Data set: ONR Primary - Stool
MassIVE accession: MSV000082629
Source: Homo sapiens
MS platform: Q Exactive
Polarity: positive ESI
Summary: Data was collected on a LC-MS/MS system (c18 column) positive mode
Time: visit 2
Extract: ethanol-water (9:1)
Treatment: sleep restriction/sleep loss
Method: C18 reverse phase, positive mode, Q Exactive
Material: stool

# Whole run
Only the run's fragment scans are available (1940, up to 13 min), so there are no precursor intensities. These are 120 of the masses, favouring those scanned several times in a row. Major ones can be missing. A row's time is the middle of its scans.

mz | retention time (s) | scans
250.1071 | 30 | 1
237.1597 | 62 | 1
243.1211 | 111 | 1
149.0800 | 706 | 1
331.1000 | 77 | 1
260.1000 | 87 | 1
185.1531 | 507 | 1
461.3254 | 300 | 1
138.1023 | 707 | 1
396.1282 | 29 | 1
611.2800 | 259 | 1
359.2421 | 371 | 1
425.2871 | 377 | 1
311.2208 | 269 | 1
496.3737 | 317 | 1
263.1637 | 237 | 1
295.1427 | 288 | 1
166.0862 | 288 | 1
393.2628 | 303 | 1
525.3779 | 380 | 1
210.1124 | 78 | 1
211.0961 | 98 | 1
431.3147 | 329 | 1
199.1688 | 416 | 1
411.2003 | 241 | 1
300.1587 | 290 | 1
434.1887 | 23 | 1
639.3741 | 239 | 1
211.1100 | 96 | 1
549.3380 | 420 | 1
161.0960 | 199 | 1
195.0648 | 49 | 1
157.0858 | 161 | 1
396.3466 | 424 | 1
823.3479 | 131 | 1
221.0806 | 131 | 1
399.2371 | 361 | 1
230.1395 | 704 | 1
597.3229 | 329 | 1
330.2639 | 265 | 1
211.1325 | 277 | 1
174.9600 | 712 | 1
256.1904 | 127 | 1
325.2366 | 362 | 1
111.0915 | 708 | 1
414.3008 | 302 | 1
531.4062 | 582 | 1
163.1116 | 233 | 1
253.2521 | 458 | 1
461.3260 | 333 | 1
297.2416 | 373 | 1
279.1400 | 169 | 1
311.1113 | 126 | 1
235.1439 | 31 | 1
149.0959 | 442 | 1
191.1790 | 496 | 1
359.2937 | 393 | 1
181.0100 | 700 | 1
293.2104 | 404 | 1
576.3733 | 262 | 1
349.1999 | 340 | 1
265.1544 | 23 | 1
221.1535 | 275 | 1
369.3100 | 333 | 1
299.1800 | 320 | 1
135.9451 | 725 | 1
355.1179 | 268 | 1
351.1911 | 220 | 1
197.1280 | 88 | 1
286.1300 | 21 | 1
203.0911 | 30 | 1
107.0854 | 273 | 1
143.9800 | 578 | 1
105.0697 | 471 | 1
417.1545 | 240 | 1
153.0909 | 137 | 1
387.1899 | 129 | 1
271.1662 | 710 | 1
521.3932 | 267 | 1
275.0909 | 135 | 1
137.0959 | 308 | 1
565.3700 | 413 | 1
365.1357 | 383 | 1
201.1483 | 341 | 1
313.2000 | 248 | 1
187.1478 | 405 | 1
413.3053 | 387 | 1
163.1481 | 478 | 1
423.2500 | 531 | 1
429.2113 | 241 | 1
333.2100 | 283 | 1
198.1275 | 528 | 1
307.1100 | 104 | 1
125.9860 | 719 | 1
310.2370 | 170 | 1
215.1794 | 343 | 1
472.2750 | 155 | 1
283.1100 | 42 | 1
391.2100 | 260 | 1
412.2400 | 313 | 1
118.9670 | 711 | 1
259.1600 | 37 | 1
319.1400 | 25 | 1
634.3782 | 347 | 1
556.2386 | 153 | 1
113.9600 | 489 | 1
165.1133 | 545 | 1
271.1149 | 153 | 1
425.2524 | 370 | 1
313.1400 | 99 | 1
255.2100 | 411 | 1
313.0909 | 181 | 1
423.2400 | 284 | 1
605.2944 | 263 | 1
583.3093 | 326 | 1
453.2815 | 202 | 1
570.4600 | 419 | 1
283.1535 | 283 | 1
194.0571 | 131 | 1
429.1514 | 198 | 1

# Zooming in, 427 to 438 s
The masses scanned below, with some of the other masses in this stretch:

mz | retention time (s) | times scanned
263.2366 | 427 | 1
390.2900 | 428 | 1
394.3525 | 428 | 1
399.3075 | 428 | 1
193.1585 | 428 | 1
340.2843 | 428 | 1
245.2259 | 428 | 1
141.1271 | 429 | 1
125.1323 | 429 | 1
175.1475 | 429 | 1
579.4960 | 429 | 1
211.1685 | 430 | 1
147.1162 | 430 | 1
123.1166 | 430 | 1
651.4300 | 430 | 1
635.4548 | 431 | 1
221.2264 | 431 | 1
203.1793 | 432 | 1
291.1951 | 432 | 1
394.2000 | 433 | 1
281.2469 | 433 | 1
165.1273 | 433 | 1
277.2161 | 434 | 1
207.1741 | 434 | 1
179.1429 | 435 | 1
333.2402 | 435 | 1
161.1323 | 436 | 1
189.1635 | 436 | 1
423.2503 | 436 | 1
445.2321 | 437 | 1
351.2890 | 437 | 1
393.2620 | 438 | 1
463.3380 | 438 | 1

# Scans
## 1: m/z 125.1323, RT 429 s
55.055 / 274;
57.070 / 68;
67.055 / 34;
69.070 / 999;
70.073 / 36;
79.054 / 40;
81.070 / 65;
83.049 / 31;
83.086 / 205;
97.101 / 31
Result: Composition C9H17+; not identified further. Confidence 1.00.
Assigned peaks:
83.086 = C6H11+
81.070 = C6H9+
69.070 = C5H9+
57.070 = C4H9+
55.055 = C4H7+

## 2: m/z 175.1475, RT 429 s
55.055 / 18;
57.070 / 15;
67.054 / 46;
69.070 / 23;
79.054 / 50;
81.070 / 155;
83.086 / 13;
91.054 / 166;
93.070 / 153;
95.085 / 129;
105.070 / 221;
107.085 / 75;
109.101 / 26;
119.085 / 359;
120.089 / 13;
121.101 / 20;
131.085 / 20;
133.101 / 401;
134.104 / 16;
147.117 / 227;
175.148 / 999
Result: Composition C13H19+; not identified further. Possibly formed in the source. Confidence 1.00.
Assigned peaks:
175.148 = C13H19+ precursor
147.117 = C11H15+
133.101 = C10H13+
131.085 = C10H11+
119.085 = C9H11+
109.101 = C8H13+
107.085 = C8H11+
105.070 = C8H9+
95.085 = C7H11+
93.070 = C7H9+
91.054 = C7H7+
81.070 = C6H9+
79.054 = C6H7+
69.070 = C5H9+
67.054 = C5H7+
55.055 = C4H7+

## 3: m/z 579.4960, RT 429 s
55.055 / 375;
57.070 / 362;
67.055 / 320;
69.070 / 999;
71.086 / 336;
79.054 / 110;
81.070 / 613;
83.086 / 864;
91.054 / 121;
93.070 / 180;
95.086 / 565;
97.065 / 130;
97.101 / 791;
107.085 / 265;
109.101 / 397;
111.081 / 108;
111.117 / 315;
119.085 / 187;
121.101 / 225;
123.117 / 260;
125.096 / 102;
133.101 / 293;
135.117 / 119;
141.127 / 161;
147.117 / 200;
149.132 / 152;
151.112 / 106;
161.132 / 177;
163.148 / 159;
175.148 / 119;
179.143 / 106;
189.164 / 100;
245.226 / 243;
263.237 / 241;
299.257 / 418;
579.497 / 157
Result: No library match. Candidate ion formulas, none certain: C36H67O5+ 0.64. Assuming C36H67O5+: fragments: 299.257 C18H35O3+, 263.237 C18H31O+, 245.226 C18H29+, 189.164 C14H21+, 179.143 C12H19O+, 175.148 C13H19+, 163.148 C12H19+, 161.132 C12H17+, 151.112 C10H15O+, 149.132 C11H17+, 147.117 C11H15+, 141.127 C9H17O+, 135.117 C10H15+, 133.101 C10H13+, 125.096 C8H13O+, 123.117 C9H15+, 119.085 C9H11+, 111.117 C8H15+, 111.081 C7H11O+, 109.101 C8H13+, 107.085 C8H11+, 97.101 C7H13+, 97.065 C6H9O+, 95.086 C7H11+, 93.070 C7H9+, 91.054 C7H7+, 83.086 C6H11+, 81.070 C6H9+, 79.054 C6H7+, 71.086 C5H11+, 69.070 C5H9+, 67.055 C5H7+, 57.070 C4H9+, 55.055 C4H7+.

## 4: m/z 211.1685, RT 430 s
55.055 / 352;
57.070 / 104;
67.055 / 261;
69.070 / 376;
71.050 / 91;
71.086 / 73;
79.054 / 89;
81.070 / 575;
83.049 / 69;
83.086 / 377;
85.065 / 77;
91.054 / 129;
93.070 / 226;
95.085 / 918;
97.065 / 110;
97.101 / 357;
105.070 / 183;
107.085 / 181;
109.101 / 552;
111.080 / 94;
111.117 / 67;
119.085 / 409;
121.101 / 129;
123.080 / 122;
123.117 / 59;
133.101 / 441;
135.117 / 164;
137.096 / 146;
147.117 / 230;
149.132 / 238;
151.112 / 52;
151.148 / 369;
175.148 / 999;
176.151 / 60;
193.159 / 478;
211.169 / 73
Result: Probably FA 13:1;O, C13H24O3, as [M+H-H2O]+. Confidence 0.74.
Assigned peaks:
211.169 = C13H23O2+ precursor
193.159 = C13H21O+
175.148 = C13H19+
151.148 = C11H19+
151.112 = C10H15O+
149.132 = C11H17+
147.117 = C11H15+
137.096 = C9H13O+
135.117 = C10H15+
133.101 = C10H13+
123.117 = C9H15+
123.080 = C8H11O+
111.117 = C8H15+
111.080 = C7H11O+
109.101 = C8H13+
107.085 = C8H11+
105.070 = C8H9+
97.101 = C7H13+
97.065 = C6H9O+
95.085 = C7H11+
93.070 = C7H9+
91.054 = C7H7+
85.065 = C5H9O+
83.086 = C6H11+
83.049 = C5H7O+
81.070 = C6H9+
79.054 = C6H7+
71.086 = C5H11+
71.050 = C4H7O+
69.070 = C5H9+
67.055 = C5H7+
57.070 = C4H9+
55.055 = C4H7+

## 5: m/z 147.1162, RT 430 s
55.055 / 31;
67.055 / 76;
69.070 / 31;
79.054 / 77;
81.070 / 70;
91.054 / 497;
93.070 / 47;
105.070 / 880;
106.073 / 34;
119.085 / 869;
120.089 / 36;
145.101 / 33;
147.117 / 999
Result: Composition C11H15+; not identified further. Confidence 1.00.
Assigned peaks:
147.117 = C11H15+ precursor
119.085 = C9H11+
105.070 = C8H9+
93.070 = C7H9+
91.054 = C7H7+
81.070 = C6H9+
79.054 = C6H7+
67.055 = C5H7+

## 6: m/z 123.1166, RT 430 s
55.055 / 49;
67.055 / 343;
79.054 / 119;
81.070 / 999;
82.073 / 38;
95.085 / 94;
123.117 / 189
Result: Composition C9H15+; not identified further. Confidence 1.00.
Assigned peaks:
123.117 = C9H15+ precursor
95.085 = C7H11+
81.070 = C6H9+
79.054 = C6H7+
67.055 = C5H7+
55.055 = C4H7+

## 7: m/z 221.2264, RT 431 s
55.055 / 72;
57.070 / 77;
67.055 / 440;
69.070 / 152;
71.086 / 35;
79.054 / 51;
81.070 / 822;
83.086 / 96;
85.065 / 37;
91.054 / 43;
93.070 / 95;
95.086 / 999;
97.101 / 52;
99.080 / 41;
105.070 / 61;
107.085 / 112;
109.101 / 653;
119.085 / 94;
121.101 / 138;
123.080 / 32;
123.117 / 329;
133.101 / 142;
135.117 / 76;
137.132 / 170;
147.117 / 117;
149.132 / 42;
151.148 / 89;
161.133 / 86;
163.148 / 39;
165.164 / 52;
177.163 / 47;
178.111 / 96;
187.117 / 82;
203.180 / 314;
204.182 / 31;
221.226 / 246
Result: Composition C16H29+; not identified further. Confidence 0.99.
Assigned peaks:
221.226 = C16H29+ precursor
177.163 = C13H21+
165.164 = C12H21+
151.148 = C11H19+
149.132 = C11H17+
137.132 = C10H17+
135.117 = C10H15+
123.117 = C9H15+
109.101 = C8H13+
107.085 = C8H11+
97.101 = C7H13+
95.086 = C7H11+
93.070 = C7H9+
83.086 = C6H11+
81.070 = C6H9+
79.054 = C6H7+
69.070 = C5H9+
67.055 = C5H7+
57.070 = C4H9+
55.055 = C4H7+

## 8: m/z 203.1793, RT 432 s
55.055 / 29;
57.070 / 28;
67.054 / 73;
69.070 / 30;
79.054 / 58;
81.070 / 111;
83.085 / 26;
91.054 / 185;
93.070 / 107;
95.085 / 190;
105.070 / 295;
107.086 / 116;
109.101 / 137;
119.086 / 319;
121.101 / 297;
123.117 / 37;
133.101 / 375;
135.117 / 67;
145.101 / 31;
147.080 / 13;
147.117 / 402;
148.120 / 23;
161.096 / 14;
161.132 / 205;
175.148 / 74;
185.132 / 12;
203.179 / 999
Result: Composition C15H23+; not identified further. Confidence 1.00.
Assigned peaks:
203.179 = C15H23+ precursor
175.148 = C13H19+
161.132 = C12H17+
147.117 = C11H15+
145.101 = C11H13+
135.117 = C10H15+
133.101 = C10H13+
123.117 = C9H15+
119.086 = C9H11+
109.101 = C8H13+
107.086 = C8H11+
105.070 = C8H9+
95.085 = C7H11+
93.070 = C7H9+
91.054 = C7H7+
83.085 = C6H11+
81.070 = C6H9+
79.054 = C6H7+
69.070 = C5H9+
67.054 = C5H7+
57.070 = C4H9+
55.055 = C4H7+

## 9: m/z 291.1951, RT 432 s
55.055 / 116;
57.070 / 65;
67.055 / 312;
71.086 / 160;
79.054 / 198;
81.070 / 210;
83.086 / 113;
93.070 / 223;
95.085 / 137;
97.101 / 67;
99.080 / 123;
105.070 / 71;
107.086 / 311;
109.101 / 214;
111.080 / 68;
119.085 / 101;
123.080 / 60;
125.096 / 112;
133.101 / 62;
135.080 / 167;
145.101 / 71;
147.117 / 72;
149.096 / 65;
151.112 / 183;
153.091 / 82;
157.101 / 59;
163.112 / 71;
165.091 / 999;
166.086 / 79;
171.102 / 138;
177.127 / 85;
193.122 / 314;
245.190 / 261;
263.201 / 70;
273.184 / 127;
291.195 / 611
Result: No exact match. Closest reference: FA 18:3;O ([M+H-H2O]+ 277.2162), shifted by +13.9793 (+O -H2). Ion formula C18H27O3+. The scaffold is a hypothesis.
Assigned peaks:
291.195 = C18H27O3+ precursor
273.184 = C18H25O2+
193.122 = C12H17O2+
177.127 = C12H17O+
165.091 = C10H13O2+
163.112 = C11H15O+
151.112 = C10H15O+
149.096 = C10H13O+
147.117 = C11H15+
145.101 = C11H13+
135.080 = C9H11O+
133.101 = C10H13+
123.080 = C8H11O+
119.085 = C9H11+
111.080 = C7H11O+
109.101 = C8H13+
107.086 = C8H11+
105.070 = C8H9+
99.080 = C6H11O+
97.101 = C7H13+
95.085 = C7H11+
93.070 = C7H9+
83.086 = C6H11+
81.070 = C6H9+
79.054 = C6H7+
71.086 = C5H11+
67.055 = C5H7+
57.070 = C4H9+
55.055 = C4H7+

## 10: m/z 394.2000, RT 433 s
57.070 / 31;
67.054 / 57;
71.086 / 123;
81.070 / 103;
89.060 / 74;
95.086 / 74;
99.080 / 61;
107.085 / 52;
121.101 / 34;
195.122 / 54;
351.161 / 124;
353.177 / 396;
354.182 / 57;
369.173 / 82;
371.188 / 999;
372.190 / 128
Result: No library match. No confident formula. Small ions: 107.085 C8H11+, 99.080 C6H11O+, 95.086 C7H11+, 89.060 C4H9O2+, 81.070 C6H9+, 71.086 C5H11+, 67.054 C5H7+.

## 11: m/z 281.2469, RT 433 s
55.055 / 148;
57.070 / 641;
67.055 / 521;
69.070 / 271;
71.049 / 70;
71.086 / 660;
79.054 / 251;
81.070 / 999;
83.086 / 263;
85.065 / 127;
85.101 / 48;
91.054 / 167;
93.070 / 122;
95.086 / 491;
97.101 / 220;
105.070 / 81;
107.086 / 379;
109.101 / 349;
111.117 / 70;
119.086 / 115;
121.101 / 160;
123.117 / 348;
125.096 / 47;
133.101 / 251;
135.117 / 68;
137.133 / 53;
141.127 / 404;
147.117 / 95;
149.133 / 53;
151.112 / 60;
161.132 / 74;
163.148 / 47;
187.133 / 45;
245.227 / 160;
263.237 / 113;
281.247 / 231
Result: Composition C18H33O2+; not identified further. Confidence 1.00. Class: Fatty Acyls.
Assigned peaks:
281.247 = C18H33O2+ precursor
263.237 = C18H31O+
245.227 = C18H29+
163.148 = C12H19+
151.112 = C10H15O+
149.133 = C11H17+
147.117 = C11H15+
141.127 = C9H17O+
137.133 = C10H17+
135.117 = C10H15+
133.101 = C10H13+
125.096 = C8H13O+
123.117 = C9H15+
119.086 = C9H11+
111.117 = C8H15+
109.101 = C8H13+
107.086 = C8H11+
105.070 = C8H9+
97.101 = C7H13+
95.086 = C7H11+
93.070 = C7H9+
91.054 = C7H7+
85.101 = C6H13+
85.065 = C5H9O+
83.086 = C6H11+
81.070 = C6H9+
79.054 = C6H7+
71.086 = C5H11+
71.049 = C4H7O+
69.070 = C5H9+
67.055 = C5H7+
57.070 = C4H9+
55.055 = C4H7+

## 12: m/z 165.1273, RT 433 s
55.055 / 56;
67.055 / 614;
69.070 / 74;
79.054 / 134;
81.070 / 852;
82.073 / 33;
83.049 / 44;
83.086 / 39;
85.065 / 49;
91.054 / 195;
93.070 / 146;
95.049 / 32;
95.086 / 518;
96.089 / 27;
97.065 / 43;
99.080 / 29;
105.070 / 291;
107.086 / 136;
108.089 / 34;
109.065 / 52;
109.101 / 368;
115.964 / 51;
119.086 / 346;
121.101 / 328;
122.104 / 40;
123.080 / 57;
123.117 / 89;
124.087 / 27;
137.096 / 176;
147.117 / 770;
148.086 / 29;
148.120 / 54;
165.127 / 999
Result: Composition C11H17O+; not identified further. Confidence 1.00. Class: Organooxygen compounds.
Assigned peaks:
165.127 = C11H17O+ precursor
147.117 = C11H15+
137.096 = C9H13O+
123.117 = C9H15+
123.080 = C8H11O+
119.086 = C9H11+
109.101 = C8H13+
109.065 = C7H9O+
107.086 = C8H11+
105.070 = C8H9+
97.065 = C6H9O+
95.086 = C7H11+
93.070 = C7H9+
91.054 = C7H7+
85.065 = C5H9O+
83.086 = C6H11+
83.049 = C5H7O+
81.070 = C6H9+
79.054 = C6H7+
69.070 = C5H9+
67.055 = C5H7+
55.055 = C4H7+

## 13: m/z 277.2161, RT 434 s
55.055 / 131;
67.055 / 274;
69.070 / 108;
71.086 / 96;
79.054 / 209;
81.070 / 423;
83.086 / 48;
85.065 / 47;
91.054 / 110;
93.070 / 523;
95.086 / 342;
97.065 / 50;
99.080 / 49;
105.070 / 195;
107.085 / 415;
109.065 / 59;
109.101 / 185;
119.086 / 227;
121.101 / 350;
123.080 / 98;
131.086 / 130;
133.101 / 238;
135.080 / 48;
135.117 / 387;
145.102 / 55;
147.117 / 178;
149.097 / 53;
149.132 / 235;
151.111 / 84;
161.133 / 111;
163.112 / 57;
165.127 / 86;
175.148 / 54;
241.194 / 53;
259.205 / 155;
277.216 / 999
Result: Composition C18H29O2+; not identified further. Confidence 1.00.
Assigned peaks:
277.216 = C18H29O2+ precursor
259.205 = C18H27O+
241.194 = C18H25+
175.148 = C13H19+
165.127 = C11H17O+
163.112 = C11H15O+
161.133 = C12H17+
151.111 = C10H15O+
149.132 = C11H17+
149.097 = C10H13O+
147.117 = C11H15+
145.102 = C11H13+
135.117 = C10H15+
135.080 = C9H11O+
133.101 = C10H13+
131.086 = C10H11+
123.080 = C8H11O+
119.086 = C9H11+
109.101 = C8H13+
109.065 = C7H9O+
107.085 = C8H11+
105.070 = C8H9+
99.080 = C6H11O+
97.065 = C6H9O+
95.086 = C7H11+
93.070 = C7H9+
91.054 = C7H7+
85.065 = C5H9O+
83.086 = C6H11+
81.070 = C6H9+
79.054 = C6H7+
71.086 = C5H11+
69.070 = C5H9+
67.055 = C5H7+
55.055 = C4H7+

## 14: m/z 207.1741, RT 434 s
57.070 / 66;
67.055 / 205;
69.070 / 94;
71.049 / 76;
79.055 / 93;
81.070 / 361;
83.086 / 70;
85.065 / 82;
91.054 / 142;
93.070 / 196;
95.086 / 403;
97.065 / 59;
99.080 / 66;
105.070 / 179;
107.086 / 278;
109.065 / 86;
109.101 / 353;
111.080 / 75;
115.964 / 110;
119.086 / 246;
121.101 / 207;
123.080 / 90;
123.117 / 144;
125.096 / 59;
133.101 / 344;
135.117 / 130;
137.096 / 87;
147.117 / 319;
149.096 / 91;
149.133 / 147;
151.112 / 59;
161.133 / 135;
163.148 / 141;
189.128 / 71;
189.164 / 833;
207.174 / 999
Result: Composition C14H23O+; not identified further. Confidence 1.00.
Assigned peaks:
207.174 = C14H23O+ precursor
189.164 = C14H21+
163.148 = C12H19+
161.133 = C12H17+
151.112 = C10H15O+
149.133 = C11H17+
149.096 = C10H13O+
147.117 = C11H15+
137.096 = C9H13O+
135.117 = C10H15+
133.101 = C10H13+
125.096 = C8H13O+
123.117 = C9H15+
123.080 = C8H11O+
119.086 = C9H11+
111.080 = C7H11O+
109.101 = C8H13+
109.065 = C7H9O+
107.086 = C8H11+
105.070 = C8H9+
99.080 = C6H11O+
97.065 = C6H9O+
95.086 = C7H11+
93.070 = C7H9+
91.054 = C7H7+
85.065 = C5H9O+
83.086 = C6H11+
81.070 = C6H9+
79.055 = C6H7+
71.049 = C4H7O+
69.070 = C5H9+
67.055 = C5H7+
57.070 = C4H9+

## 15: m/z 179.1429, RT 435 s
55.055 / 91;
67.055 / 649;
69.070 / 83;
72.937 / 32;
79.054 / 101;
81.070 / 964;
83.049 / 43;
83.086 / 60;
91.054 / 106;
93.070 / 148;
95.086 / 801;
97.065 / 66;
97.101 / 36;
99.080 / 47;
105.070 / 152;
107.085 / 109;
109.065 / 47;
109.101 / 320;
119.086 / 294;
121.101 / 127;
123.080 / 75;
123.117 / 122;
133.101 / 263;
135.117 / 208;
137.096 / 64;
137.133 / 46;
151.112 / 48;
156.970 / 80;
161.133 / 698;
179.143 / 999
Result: Composition C12H19O+; not identified further. Confidence 1.00.
Assigned peaks:
179.143 = C12H19O+ precursor
161.133 = C12H17+
151.112 = C10H15O+
137.133 = C10H17+
137.096 = C9H13O+
135.117 = C10H15+
133.101 = C10H13+
123.117 = C9H15+
123.080 = C8H11O+
119.086 = C9H11+
109.101 = C8H13+
109.065 = C7H9O+
107.085 = C8H11+
105.070 = C8H9+
99.080 = C6H11O+
97.065 = C6H9O+
95.086 = C7H11+
93.070 = C7H9+
91.054 = C7H7+
83.086 = C6H11+
83.049 = C5H7O+
81.070 = C6H9+
79.054 = C6H7+
69.070 = C5H9+
67.055 = C5H7+
55.055 = C4H7+

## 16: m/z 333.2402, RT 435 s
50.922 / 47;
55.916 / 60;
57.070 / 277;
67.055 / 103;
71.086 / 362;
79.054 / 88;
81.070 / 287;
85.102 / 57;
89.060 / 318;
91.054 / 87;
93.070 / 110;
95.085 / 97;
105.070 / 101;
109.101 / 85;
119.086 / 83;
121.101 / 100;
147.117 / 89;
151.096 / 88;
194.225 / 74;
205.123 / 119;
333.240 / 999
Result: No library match. No confident formula. Small ions: 119.086 C9H11+, 109.101 C8H13+, 95.085 C7H11+, 93.070 C7H9+, 91.054 C7H7+, 89.060 C4H9O2+, 85.102 C6H13+, 81.070 C6H9+, 79.054 C6H7+, 71.086 C5H11+, 67.055 C5H7+, 57.070 C4H9+. Possible markers: 91.054 (benzyl or tropylium), 89.060 (polyethylene glycol unit).

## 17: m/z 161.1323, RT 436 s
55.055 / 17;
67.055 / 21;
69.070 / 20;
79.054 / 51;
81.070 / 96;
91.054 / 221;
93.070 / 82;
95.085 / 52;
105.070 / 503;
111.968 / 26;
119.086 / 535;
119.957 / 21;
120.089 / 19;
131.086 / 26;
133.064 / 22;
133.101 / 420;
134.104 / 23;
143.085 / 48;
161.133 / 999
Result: Composition C12H17+; not identified further. Confidence 0.99.
Assigned peaks:
161.133 = C12H17+ precursor
133.101 = C10H13+
131.086 = C10H11+
119.086 = C9H11+
105.070 = C8H9+
95.085 = C7H11+
93.070 = C7H9+
91.054 = C7H7+
81.070 = C6H9+
79.054 = C6H7+
67.055 = C5H7+

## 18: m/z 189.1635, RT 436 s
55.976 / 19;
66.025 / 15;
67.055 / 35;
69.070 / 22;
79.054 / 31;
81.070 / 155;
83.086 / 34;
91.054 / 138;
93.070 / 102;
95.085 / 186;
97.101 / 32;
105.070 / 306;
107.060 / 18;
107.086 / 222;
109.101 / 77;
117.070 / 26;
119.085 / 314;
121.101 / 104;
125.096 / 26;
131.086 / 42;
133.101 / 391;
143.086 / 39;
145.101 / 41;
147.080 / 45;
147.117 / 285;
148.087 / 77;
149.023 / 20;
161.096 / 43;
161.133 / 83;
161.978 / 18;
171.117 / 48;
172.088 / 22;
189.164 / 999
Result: Composition C14H21+; not identified further. Confidence 1.00.
Assigned peaks:
189.164 = C14H21+ precursor
161.133 = C12H17+
147.117 = C11H15+
145.101 = C11H13+
133.101 = C10H13+
131.086 = C10H11+
119.085 = C9H11+
117.070 = C9H9+
109.101 = C8H13+
107.086 = C8H11+
105.070 = C8H9+
97.101 = C7H13+
95.085 = C7H11+
93.070 = C7H9+
91.054 = C7H7+
83.086 = C6H11+
81.070 = C6H9+
79.054 = C6H7+
69.070 = C5H9+
67.055 = C5H7+

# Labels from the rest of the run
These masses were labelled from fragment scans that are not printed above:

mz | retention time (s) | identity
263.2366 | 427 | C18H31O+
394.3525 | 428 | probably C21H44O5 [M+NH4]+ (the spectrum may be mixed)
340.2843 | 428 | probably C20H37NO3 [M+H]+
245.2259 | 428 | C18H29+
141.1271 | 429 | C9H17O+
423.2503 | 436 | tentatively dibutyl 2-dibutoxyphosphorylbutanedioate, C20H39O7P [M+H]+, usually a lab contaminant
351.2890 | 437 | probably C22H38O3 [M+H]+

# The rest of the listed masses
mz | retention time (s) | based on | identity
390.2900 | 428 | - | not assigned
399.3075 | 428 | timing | probably [M+Na]+ of the molecule that gives 394.3525 (C21H44O5)
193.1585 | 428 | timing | probably [M+H-2H2O]+ of the molecule that gives 211.1685 (likely FA 13:1;O)
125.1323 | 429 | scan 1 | C9H17+
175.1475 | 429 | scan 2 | C13H19+
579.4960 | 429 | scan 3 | not assigned
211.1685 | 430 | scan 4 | likely FA 13:1;O, C13H24O3 [M+H-H2O]+
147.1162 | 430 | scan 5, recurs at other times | C11H15+ (perhaps background, or a peak's tail)
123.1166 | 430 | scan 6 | C9H15+
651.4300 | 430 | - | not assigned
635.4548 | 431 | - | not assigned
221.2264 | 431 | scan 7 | C16H29+
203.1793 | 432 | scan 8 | C15H23+
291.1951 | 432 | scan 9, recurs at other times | C18H27O3+ (perhaps background, or a peak's tail)
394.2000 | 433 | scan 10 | not assigned
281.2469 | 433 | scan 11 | C18H33O2+
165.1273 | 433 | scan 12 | C11H17O+
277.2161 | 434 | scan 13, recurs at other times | C18H29O2+ (perhaps background, or a peak's tail)
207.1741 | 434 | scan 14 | C14H23O+
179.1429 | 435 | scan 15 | C12H19O+
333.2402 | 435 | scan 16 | not assigned
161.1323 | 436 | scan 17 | C12H17+
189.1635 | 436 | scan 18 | C14H21+
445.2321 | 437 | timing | probably [M+Na]+ of the molecule that gives 423.2503 (tentatively dibutyl 2-dibutoxyphosphorylbutanedioate), usually a lab contaminant
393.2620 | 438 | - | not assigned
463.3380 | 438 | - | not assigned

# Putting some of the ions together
- At 428 s, 2 masses probably come from one molecule, C21H44O5: 394.3525 [M+NH4]+ and 399.3075 [M+Na]+.
- At 430 s, 2 masses probably come from one molecule, likely FA 13:1;O (C13H24O3): 211.1685 [M+H-H2O]+ and 193.1585 [M+H-2H2O]+.
- At 436 s, 2 masses probably come from one molecule, tentatively dibutyl 2-dibutoxyphosphorylbutanedioate (C20H39O7P), usually a lab contaminant: 423.2503 [M+H]+ and 445.2321 [M+Na]+.